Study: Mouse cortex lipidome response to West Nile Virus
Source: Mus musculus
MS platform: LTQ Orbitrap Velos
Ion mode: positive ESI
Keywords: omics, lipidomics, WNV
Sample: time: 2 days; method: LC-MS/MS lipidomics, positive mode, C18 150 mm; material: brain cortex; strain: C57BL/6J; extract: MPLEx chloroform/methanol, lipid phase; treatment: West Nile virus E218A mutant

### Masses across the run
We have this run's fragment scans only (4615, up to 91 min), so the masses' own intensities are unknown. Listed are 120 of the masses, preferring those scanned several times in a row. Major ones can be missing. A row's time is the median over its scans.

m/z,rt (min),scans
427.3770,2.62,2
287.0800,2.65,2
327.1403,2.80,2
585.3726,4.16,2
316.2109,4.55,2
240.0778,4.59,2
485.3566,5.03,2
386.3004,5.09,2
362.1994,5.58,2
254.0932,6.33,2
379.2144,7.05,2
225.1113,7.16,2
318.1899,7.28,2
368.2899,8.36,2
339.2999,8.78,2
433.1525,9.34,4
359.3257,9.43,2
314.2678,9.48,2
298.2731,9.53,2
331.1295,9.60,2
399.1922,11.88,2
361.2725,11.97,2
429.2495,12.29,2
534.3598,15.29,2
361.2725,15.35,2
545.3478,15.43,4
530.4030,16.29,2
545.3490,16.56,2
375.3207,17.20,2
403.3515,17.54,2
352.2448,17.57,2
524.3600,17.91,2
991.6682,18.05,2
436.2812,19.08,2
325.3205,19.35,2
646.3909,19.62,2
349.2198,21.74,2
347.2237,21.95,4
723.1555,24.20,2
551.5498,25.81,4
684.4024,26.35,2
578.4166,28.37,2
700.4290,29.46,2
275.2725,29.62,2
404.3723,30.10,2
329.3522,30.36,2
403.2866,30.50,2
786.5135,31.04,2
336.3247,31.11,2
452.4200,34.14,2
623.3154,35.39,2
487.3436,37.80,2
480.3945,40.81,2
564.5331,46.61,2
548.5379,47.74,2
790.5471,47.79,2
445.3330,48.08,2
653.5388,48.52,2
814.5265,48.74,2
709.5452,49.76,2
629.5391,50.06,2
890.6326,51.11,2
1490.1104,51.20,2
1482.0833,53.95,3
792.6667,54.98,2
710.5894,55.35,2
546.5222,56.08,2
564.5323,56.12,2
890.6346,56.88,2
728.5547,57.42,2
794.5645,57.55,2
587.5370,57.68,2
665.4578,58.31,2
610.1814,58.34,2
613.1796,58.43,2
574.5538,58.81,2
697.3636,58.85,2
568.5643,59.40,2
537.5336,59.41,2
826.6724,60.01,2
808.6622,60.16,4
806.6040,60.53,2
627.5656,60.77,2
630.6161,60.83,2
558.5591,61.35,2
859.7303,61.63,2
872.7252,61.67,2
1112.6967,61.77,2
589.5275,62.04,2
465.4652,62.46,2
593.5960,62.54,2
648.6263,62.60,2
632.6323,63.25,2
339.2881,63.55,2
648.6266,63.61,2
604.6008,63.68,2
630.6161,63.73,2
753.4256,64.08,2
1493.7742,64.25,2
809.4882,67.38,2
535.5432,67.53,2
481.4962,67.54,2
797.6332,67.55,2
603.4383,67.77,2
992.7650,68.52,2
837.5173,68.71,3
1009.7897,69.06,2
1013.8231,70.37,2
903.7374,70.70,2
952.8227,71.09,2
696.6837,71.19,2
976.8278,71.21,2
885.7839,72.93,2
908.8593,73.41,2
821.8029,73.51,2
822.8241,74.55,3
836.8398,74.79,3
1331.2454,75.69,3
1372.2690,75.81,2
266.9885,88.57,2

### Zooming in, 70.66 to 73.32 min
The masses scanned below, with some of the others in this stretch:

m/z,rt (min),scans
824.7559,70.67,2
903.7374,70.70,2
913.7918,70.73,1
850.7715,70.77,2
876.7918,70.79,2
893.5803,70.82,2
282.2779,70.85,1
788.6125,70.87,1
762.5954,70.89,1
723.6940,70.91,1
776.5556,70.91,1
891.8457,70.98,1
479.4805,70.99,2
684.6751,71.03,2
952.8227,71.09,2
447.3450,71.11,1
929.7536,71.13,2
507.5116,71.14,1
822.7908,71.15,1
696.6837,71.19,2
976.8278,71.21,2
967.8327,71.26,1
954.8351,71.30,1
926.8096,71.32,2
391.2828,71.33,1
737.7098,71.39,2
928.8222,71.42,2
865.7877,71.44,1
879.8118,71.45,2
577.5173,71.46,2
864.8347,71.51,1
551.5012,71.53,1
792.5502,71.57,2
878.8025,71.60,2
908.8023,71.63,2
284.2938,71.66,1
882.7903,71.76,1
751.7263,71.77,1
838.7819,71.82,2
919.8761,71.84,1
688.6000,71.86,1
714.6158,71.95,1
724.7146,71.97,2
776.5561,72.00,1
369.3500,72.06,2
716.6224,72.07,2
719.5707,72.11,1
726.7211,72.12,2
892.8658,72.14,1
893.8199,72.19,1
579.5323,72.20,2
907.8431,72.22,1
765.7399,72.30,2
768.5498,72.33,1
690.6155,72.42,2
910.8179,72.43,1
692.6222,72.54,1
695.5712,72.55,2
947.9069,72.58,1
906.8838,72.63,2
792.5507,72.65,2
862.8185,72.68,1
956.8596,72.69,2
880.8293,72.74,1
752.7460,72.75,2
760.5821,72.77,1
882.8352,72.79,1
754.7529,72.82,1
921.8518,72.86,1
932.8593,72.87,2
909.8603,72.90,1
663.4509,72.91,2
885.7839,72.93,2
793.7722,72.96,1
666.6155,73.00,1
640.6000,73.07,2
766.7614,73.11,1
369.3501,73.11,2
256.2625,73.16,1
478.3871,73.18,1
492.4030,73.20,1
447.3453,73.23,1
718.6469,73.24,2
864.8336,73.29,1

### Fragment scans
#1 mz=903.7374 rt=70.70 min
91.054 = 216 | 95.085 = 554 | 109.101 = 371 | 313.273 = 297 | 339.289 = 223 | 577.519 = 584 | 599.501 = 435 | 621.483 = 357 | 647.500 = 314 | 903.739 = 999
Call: C57H100NaO6+; most likely C57H100O6 as [M+Na]+. No structure assigned. Class: Glycerolipids. This scan alone may not settle the call.
Assigned peaks:
m/z 91.054 C7H7+
m/z 95.085 C7H11+
m/z 109.101 C8H13+
m/z 313.273 C19H37O3+
m/z 339.289 C21H39O3+
m/z 577.519 C37H69O4+
m/z 621.483 C39H66NaO4+
m/z 647.500 C41H68NaO4+
m/z 903.739 precursor

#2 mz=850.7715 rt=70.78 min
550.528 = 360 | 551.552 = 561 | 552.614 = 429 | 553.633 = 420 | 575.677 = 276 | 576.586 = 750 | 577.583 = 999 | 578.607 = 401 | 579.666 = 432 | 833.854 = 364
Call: Tentative composition C53H102NO6+. The selected precursor is its M+2 isotope peak.

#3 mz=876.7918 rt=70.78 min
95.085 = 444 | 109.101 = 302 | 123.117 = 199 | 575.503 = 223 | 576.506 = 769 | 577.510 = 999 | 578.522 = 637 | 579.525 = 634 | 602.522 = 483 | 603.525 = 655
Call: Low-mass fragments fit 123.117 C9H15+, 109.101 C8H13+, 95.085 C7H11+. No formula scored well. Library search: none.

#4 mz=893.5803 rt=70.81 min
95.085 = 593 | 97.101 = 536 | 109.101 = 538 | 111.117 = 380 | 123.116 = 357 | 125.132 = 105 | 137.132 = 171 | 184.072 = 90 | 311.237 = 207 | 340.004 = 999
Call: Low-mass fragments fit 137.132 C10H17+, 125.132 C9H17+, 123.116 C9H15+, 111.117 C8H15+, 109.101 C8H13+, 97.101 C7H13+, 95.085 C7H11+. No formula scored well. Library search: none.

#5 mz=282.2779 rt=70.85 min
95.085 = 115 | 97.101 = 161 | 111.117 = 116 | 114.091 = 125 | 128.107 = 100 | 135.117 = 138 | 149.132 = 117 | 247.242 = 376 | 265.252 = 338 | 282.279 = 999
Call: Tentatively the lipid FA 18:1 amide (C18H35NO, [M+H]+).
Assigned peaks:
m/z 95.085 C7H11+
m/z 97.101 C7H13+
m/z 111.117 C8H15+
m/z 114.091 C6H12NO+
m/z 128.107 C7H14NO+
m/z 135.117 C10H15+
m/z 149.132 C11H17+
m/z 247.242 C18H31+ (loss of H2O + NH3)
m/z 265.252 C18H33O+ (loss of NH3)
m/z 282.279 precursor

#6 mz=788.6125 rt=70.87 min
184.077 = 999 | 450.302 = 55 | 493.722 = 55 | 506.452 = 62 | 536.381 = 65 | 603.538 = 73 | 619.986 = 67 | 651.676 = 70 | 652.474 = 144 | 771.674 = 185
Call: Composition C44H87NO8P+; not identified further.

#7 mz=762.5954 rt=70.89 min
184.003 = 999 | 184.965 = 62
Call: Tentative composition C42H85NO8P+.

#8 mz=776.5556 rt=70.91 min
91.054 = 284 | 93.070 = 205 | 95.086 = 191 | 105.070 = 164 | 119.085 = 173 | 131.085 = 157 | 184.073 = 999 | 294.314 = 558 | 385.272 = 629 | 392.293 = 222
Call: Composition C45H79NO7P+; not identified further. Class: Glycerophospholipids.
Assigned peaks:
m/z 91.054 C7H7+
m/z 93.070 C7H9+
m/z 95.086 C7H11+
m/z 105.070 C8H9+
m/z 119.085 C9H11+
m/z 131.085 C10H11+
m/z 184.073 C5H15NO4P+
m/z 294.314 C20H40N+

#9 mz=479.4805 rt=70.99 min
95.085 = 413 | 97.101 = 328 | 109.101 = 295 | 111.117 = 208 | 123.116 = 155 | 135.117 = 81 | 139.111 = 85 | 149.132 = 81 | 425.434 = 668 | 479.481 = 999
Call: Tentative composition C32H63O2+.
Assigned peaks:
m/z 95.085 C7H11+
m/z 97.101 C7H13+
m/z 109.101 C8H13+
m/z 111.117 C8H15+
m/z 123.116 C9H15+
m/z 135.117 C10H15+
m/z 139.111 C9H15O+
m/z 149.132 C11H17+
m/z 425.434 C28H57O2+ (loss of C4H6)
m/z 479.481 precursor

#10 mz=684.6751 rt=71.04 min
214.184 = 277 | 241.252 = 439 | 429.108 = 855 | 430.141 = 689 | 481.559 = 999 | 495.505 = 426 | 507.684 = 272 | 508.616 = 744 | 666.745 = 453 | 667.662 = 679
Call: Likely siloxane background ion. This scan alone may not settle the call.

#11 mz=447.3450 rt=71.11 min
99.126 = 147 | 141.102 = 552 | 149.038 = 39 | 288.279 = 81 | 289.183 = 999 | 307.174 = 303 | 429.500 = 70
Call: Tentative composition C28H47O4+. Some main peaks are unassigned, so the spectrum may be mixed.

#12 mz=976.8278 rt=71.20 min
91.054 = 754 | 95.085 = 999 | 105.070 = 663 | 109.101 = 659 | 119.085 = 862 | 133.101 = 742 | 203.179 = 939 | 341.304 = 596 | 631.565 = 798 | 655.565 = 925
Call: Lipid: TG 60:8 (C63H106O6, [M+NH4]+).
Assigned peaks:
m/z 91.054 C7H7+
m/z 95.085 C7H11+
m/z 105.070 C8H9+
m/z 109.101 C8H13+
m/z 119.085 C9H11+
m/z 133.101 C10H13+
m/z 203.179 C15H23+
m/z 341.304 C21H41O3+
m/z 631.565 C41H75O4+
m/z 655.565 C43H75O4+

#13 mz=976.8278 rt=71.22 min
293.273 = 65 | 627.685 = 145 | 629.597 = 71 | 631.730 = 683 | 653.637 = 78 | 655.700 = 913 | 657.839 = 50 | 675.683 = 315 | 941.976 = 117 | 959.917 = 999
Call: Tentative composition C63H110NO6+.

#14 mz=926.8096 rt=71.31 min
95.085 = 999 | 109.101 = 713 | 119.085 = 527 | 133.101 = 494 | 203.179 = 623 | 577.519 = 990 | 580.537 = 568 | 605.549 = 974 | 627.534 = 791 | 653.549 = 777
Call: [M+NH4]+ of TG 56:5, C59H104O6 (rule-based lipid annotation).
Assigned peaks:
m/z 95.085 C7H11+
m/z 109.101 C8H13+
m/z 119.085 C9H11+
m/z 133.101 C10H13+
m/z 203.179 C15H23+
m/z 577.519 C37H69O4+
m/z 605.549 C39H73O4+
m/z 627.534 C41H71O4+
m/z 653.549 C43H73O4+

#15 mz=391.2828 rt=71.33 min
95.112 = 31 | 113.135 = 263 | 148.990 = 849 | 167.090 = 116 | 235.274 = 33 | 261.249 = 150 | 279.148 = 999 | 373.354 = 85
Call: Tentative composition C24H39O4+. This scan alone may not settle the call. Some main peaks are unassigned, so the spectrum may be mixed.

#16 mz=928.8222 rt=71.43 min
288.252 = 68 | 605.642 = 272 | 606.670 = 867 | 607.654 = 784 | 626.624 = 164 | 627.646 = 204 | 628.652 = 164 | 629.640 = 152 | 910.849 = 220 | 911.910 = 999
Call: Tentative composition C59H108NO6+. The selected precursor is its M+2 isotope peak.

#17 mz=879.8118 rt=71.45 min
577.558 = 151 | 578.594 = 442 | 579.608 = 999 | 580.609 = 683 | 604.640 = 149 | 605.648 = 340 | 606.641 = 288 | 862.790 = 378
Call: Tentative composition C54H107N2O6+. This scan alone may not settle the call.
Assigned peaks:
m/z 579.608 C39H79O2+
m/z 604.640 C41H82NO+

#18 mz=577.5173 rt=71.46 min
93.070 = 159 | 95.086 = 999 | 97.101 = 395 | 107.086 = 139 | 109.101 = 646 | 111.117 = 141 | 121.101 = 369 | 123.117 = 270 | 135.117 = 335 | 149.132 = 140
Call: Composition C37H69O4+; not identified further. Class: Glycerolipids.
Assigned peaks:
m/z 93.070 C7H9+
m/z 95.086 C7H11+
m/z 97.101 C7H13+
m/z 107.086 C8H11+
m/z 109.101 C8H13+
m/z 111.117 C8H15+
m/z 121.101 C9H13+
m/z 123.117 C9H15+
m/z 135.117 C10H15+
m/z 149.132 C11H17+

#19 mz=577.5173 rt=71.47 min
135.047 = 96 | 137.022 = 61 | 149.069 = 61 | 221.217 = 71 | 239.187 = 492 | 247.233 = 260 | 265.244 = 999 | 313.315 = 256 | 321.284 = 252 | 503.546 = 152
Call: Composition C37H69O4+; not identified further. This scan alone may not settle the call.

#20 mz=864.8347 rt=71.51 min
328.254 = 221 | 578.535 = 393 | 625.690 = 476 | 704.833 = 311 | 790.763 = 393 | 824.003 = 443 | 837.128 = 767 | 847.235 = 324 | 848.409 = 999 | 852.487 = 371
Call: Tentative composition C55H110NO5+. This scan alone may not settle the call.

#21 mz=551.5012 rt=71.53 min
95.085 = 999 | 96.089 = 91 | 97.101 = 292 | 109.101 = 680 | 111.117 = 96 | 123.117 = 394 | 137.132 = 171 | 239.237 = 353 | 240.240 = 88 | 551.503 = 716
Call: Composition C35H67O4+; not identified further. Class: Glycerolipids.
Assigned peaks:
m/z 95.085 C7H11+
m/z 97.101 C7H13+
m/z 109.101 C8H13+
m/z 111.117 C8H15+
m/z 123.117 C9H15+
m/z 137.132 C10H17+
m/z 239.237 C16H31O+
m/z 551.503 precursor

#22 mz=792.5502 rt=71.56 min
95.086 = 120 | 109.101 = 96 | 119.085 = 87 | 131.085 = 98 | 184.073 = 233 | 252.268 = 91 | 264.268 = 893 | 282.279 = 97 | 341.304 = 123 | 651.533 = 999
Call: Composition C45H79NO8P+; not identified further. Class: Glycerophospholipids.
Assigned peaks:
m/z 95.086 C7H11+
m/z 109.101 C8H13+
m/z 119.085 C9H11+
m/z 131.085 C10H11+
m/z 184.073 C5H15NO4P+
m/z 252.268 C17H34N+
m/z 264.268 C18H34N+
m/z 282.279 C18H36NO+
m/z 341.304 C21H41O3+
m/z 651.533 C43H71O4+

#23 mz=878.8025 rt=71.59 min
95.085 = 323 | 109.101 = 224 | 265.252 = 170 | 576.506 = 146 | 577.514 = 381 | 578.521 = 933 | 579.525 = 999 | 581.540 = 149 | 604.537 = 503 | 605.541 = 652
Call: Tentative composition C55H106NO6+. The selected precursor is its M+2 isotope peak.

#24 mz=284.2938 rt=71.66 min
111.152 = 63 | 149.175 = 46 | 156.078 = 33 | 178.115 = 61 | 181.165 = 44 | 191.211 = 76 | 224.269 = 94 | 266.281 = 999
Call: Composition C18H38NO+; not identified further.

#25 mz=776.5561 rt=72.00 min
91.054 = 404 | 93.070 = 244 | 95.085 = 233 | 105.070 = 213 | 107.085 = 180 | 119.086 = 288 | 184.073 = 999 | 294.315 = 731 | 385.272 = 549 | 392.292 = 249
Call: Composition C45H79NO7P+; not identified further. Class: Glycerophospholipids.
Assigned peaks:
m/z 91.054 C7H7+
m/z 93.070 C7H9+
m/z 95.085 C7H11+
m/z 105.070 C8H9+
m/z 107.085 C8H11+
m/z 119.086 C9H11+
m/z 184.073 C5H15NO4P+
m/z 294.315 C20H40N+
m/z 392.292 C20H43NO4P+

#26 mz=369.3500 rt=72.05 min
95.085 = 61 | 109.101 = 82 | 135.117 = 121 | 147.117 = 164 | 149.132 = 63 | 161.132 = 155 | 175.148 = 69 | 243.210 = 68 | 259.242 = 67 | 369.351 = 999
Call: Composition C27H45+; not identified further. Class: Steroids and steroid derivatives.
Assigned peaks:
m/z 95.085 C7H11+
m/z 109.101 C8H13+
m/z 135.117 C10H15+
m/z 147.117 C11H15+
m/z 149.132 C11H17+
m/z 161.132 C12H17+
m/z 175.148 C13H19+
m/z 243.210 C18H27+
m/z 259.242 C19H31+
m/z 369.351 precursor

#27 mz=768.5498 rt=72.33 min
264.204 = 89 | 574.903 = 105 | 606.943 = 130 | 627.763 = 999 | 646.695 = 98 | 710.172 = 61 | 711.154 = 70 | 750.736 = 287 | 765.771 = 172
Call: Tentative composition C43H79NO8P+.

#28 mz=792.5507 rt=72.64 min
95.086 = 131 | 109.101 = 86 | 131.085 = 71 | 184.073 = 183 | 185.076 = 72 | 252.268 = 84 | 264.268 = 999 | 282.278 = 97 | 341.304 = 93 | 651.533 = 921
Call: Composition C45H79NO8P+; not identified further. Class: Glycerophospholipids.
Assigned peaks:
m/z 95.086 C7H11+
m/z 109.101 C8H13+
m/z 131.085 C10H11+
m/z 184.073 C5H15NO4P+
m/z 252.268 C17H34N+
m/z 264.268 C18H34N+
m/z 282.278 C18H36NO+
m/z 341.304 C21H41O3+
m/z 651.533 C43H71O4+

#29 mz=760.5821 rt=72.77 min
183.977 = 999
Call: Composition C42H83NO8P+; not identified further. Class: Glycerophospholipids.

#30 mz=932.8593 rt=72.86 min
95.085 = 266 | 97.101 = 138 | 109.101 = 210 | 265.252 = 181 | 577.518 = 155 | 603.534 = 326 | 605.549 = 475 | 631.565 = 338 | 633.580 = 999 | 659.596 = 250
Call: Lipid: TG 56:2 (C59H110O6, [M+NH4]+).
Assigned peaks:
m/z 95.085 C7H11+
m/z 97.101 C7H13+
m/z 109.101 C8H13+
m/z 265.252 C18H33O+
m/z 577.518 C37H69O4+
m/z 603.534 C39H71O4+
m/z 605.549 C39H73O4+
m/z 631.565 C41H75O4+
m/z 633.580 C41H77O4+
m/z 659.596 C43H79O4+

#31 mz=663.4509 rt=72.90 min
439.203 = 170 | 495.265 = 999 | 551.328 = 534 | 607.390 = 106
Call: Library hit: Tris(2,4-di-tert-butylphenyl)phosphate; C42H63O4P; [M+H]+; CC(C)(C)c1ccc(OP(=O)(Oc2ccc(C(C)(C)C)cc2C(C)(C)C)Oc2ccc(C(C)(C)C)cc2C(C)(C)C)c(C(C)(C)C)c1. Belongs to Organic acids and derivatives > Organic phosphoric acids and derivatives.
Assigned peaks:
m/z 439.203 C26H32O4P+
m/z 495.265 C30H40O4P+
m/z 551.328 C34H48O4P+
m/z 607.390 C38H56O4P+ (loss of C4H8)

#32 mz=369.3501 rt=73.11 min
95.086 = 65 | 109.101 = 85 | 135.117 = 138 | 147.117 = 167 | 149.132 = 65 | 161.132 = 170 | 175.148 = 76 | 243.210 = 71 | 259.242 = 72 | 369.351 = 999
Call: Composition C27H45+; not identified further. Class: Steroids and steroid derivatives.
Assigned peaks:
m/z 95.086 C7H11+
m/z 109.101 C8H13+
m/z 135.117 C10H15+
m/z 147.117 C11H15+
m/z 149.132 C11H17+
m/z 161.132 C12H17+
m/z 175.148 C13H19+
m/z 243.210 C18H27+
m/z 259.242 C19H31+
m/z 369.351 precursor

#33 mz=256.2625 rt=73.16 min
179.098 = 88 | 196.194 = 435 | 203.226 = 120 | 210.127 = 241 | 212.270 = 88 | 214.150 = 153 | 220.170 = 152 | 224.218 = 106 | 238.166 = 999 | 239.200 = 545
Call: Tentative composition C16H34NO+. This scan alone may not settle the call.

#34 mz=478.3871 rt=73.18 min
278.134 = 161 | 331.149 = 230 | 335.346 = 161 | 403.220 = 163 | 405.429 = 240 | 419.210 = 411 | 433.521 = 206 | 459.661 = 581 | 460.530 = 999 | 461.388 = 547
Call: Tentative composition C29H52NO4+.

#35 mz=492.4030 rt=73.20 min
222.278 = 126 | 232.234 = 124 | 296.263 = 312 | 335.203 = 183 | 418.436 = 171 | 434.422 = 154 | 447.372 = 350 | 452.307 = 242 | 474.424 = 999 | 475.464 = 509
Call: Tentative composition C30H54NO4+. This scan alone may not settle the call.

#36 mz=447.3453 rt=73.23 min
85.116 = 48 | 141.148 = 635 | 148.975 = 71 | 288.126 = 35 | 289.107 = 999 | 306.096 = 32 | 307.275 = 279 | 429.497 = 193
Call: Tentative composition C28H47O4+. This scan alone may not settle the call. Some main peaks are unassigned, so the spectrum may be mixed.

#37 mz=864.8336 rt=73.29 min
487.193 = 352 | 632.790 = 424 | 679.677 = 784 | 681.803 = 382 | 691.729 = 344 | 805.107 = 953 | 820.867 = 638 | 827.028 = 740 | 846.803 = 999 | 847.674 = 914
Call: Tentative composition C55H110NO5+.

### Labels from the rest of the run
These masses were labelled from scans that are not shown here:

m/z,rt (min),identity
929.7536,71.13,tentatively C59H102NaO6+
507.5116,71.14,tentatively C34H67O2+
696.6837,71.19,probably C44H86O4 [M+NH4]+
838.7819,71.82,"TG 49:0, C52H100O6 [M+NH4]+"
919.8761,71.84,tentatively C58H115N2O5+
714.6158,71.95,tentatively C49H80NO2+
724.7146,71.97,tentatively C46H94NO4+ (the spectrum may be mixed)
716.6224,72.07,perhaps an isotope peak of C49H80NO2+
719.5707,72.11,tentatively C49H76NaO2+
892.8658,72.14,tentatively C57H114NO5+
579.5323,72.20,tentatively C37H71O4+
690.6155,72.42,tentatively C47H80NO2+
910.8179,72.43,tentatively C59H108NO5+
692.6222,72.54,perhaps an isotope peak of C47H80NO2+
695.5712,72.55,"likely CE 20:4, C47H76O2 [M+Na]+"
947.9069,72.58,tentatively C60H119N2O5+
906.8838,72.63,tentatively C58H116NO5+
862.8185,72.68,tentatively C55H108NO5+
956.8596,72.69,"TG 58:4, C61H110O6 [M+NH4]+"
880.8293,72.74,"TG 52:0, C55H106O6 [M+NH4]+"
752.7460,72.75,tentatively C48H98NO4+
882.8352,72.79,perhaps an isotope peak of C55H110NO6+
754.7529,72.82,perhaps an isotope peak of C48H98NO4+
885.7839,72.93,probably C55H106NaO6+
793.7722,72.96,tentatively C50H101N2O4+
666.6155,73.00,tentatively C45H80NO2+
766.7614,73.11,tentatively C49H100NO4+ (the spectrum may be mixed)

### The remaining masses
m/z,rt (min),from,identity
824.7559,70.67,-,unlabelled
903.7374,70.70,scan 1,probably C57H100O6 [M+Na]+
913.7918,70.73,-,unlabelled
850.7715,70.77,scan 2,perhaps an isotope peak of C53H102NO6+
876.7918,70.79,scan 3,unlabelled
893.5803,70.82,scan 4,unlabelled
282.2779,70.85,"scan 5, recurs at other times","tentatively FA 18:1 amide, C18H35NO [M+H]+, usually a lab contaminant (perhaps background, or a peak's tail)"
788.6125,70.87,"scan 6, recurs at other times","probably C44H87NO8P+ (perhaps background, or a peak's tail)"
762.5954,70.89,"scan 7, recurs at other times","tentatively C42H85NO8P+ (perhaps background, or a peak's tail)"
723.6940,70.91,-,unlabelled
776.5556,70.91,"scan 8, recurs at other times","C45H79NO7P+ (perhaps background, or a peak's tail)"
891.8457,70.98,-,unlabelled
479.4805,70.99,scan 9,tentatively C32H63O2+
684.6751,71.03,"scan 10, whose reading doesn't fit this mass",unlabelled
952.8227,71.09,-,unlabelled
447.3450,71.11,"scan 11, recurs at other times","tentatively C28H47O4+ (the spectrum may be mixed) (perhaps background, or a peak's tail)"
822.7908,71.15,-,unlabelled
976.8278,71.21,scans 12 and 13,"TG 60:8, C63H106O6 [M+NH4]+"
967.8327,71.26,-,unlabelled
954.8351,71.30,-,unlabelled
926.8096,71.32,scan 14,"TG 56:5, C59H104O6 [M+NH4]+"
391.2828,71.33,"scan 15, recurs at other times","tentatively C24H39O4+ (the spectrum may be mixed) (perhaps background, or a peak's tail)"
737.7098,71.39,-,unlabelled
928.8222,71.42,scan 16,perhaps an isotope peak of C59H108NO6+
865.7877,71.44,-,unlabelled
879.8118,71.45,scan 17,tentatively C54H107N2O6+
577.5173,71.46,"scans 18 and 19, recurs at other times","C37H69O4+ (perhaps background, or a peak's tail)"
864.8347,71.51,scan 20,tentatively C55H110NO5+
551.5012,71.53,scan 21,C35H67O4+
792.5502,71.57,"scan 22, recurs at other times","C45H79NO8P+ (perhaps background, or a peak's tail)"
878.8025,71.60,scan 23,perhaps an isotope peak of C55H106NO6+
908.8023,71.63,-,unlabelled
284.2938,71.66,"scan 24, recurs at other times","probably C18H38NO+ (perhaps background, or a peak's tail)"
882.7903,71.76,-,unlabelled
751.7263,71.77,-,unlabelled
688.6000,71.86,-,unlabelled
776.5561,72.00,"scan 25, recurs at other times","C45H79NO7P+ (perhaps background, or a peak's tail)"
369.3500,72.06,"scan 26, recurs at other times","C27H45+ (perhaps background, or a peak's tail)"
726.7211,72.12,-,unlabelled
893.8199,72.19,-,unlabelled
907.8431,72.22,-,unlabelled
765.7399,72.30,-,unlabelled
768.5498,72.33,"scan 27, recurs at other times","tentatively C43H79NO8P+ (perhaps background, or a peak's tail)"
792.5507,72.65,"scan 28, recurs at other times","C45H79NO8P+ (perhaps background, or a peak's tail)"
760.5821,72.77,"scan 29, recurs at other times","C42H83NO8P+ (perhaps background, or a peak's tail)"
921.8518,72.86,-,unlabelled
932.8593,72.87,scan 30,"TG 56:2, C59H110O6 [M+NH4]+"
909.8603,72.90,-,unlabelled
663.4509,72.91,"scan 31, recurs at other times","putatively Tris(2,4-di-tert-butylphenyl)phosphate, C42H63O4P [M+H]+, usually a lab contaminant (perhaps background, or a peak's tail)"
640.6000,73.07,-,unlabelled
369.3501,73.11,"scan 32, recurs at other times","C27H45+ (perhaps background, or a peak's tail)"
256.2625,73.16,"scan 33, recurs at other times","tentatively C16H34NO+ (perhaps background, or a peak's tail)"
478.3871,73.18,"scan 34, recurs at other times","tentatively C29H52NO4+ (perhaps background, or a peak's tail)"
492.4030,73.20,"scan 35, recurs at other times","tentatively C30H54NO4+ (perhaps background, or a peak's tail)"
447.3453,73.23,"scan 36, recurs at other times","tentatively C28H47O4+ (the spectrum may be mixed) (perhaps background, or a peak's tail)"
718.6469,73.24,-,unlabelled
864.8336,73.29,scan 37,tentatively C55H110NO5+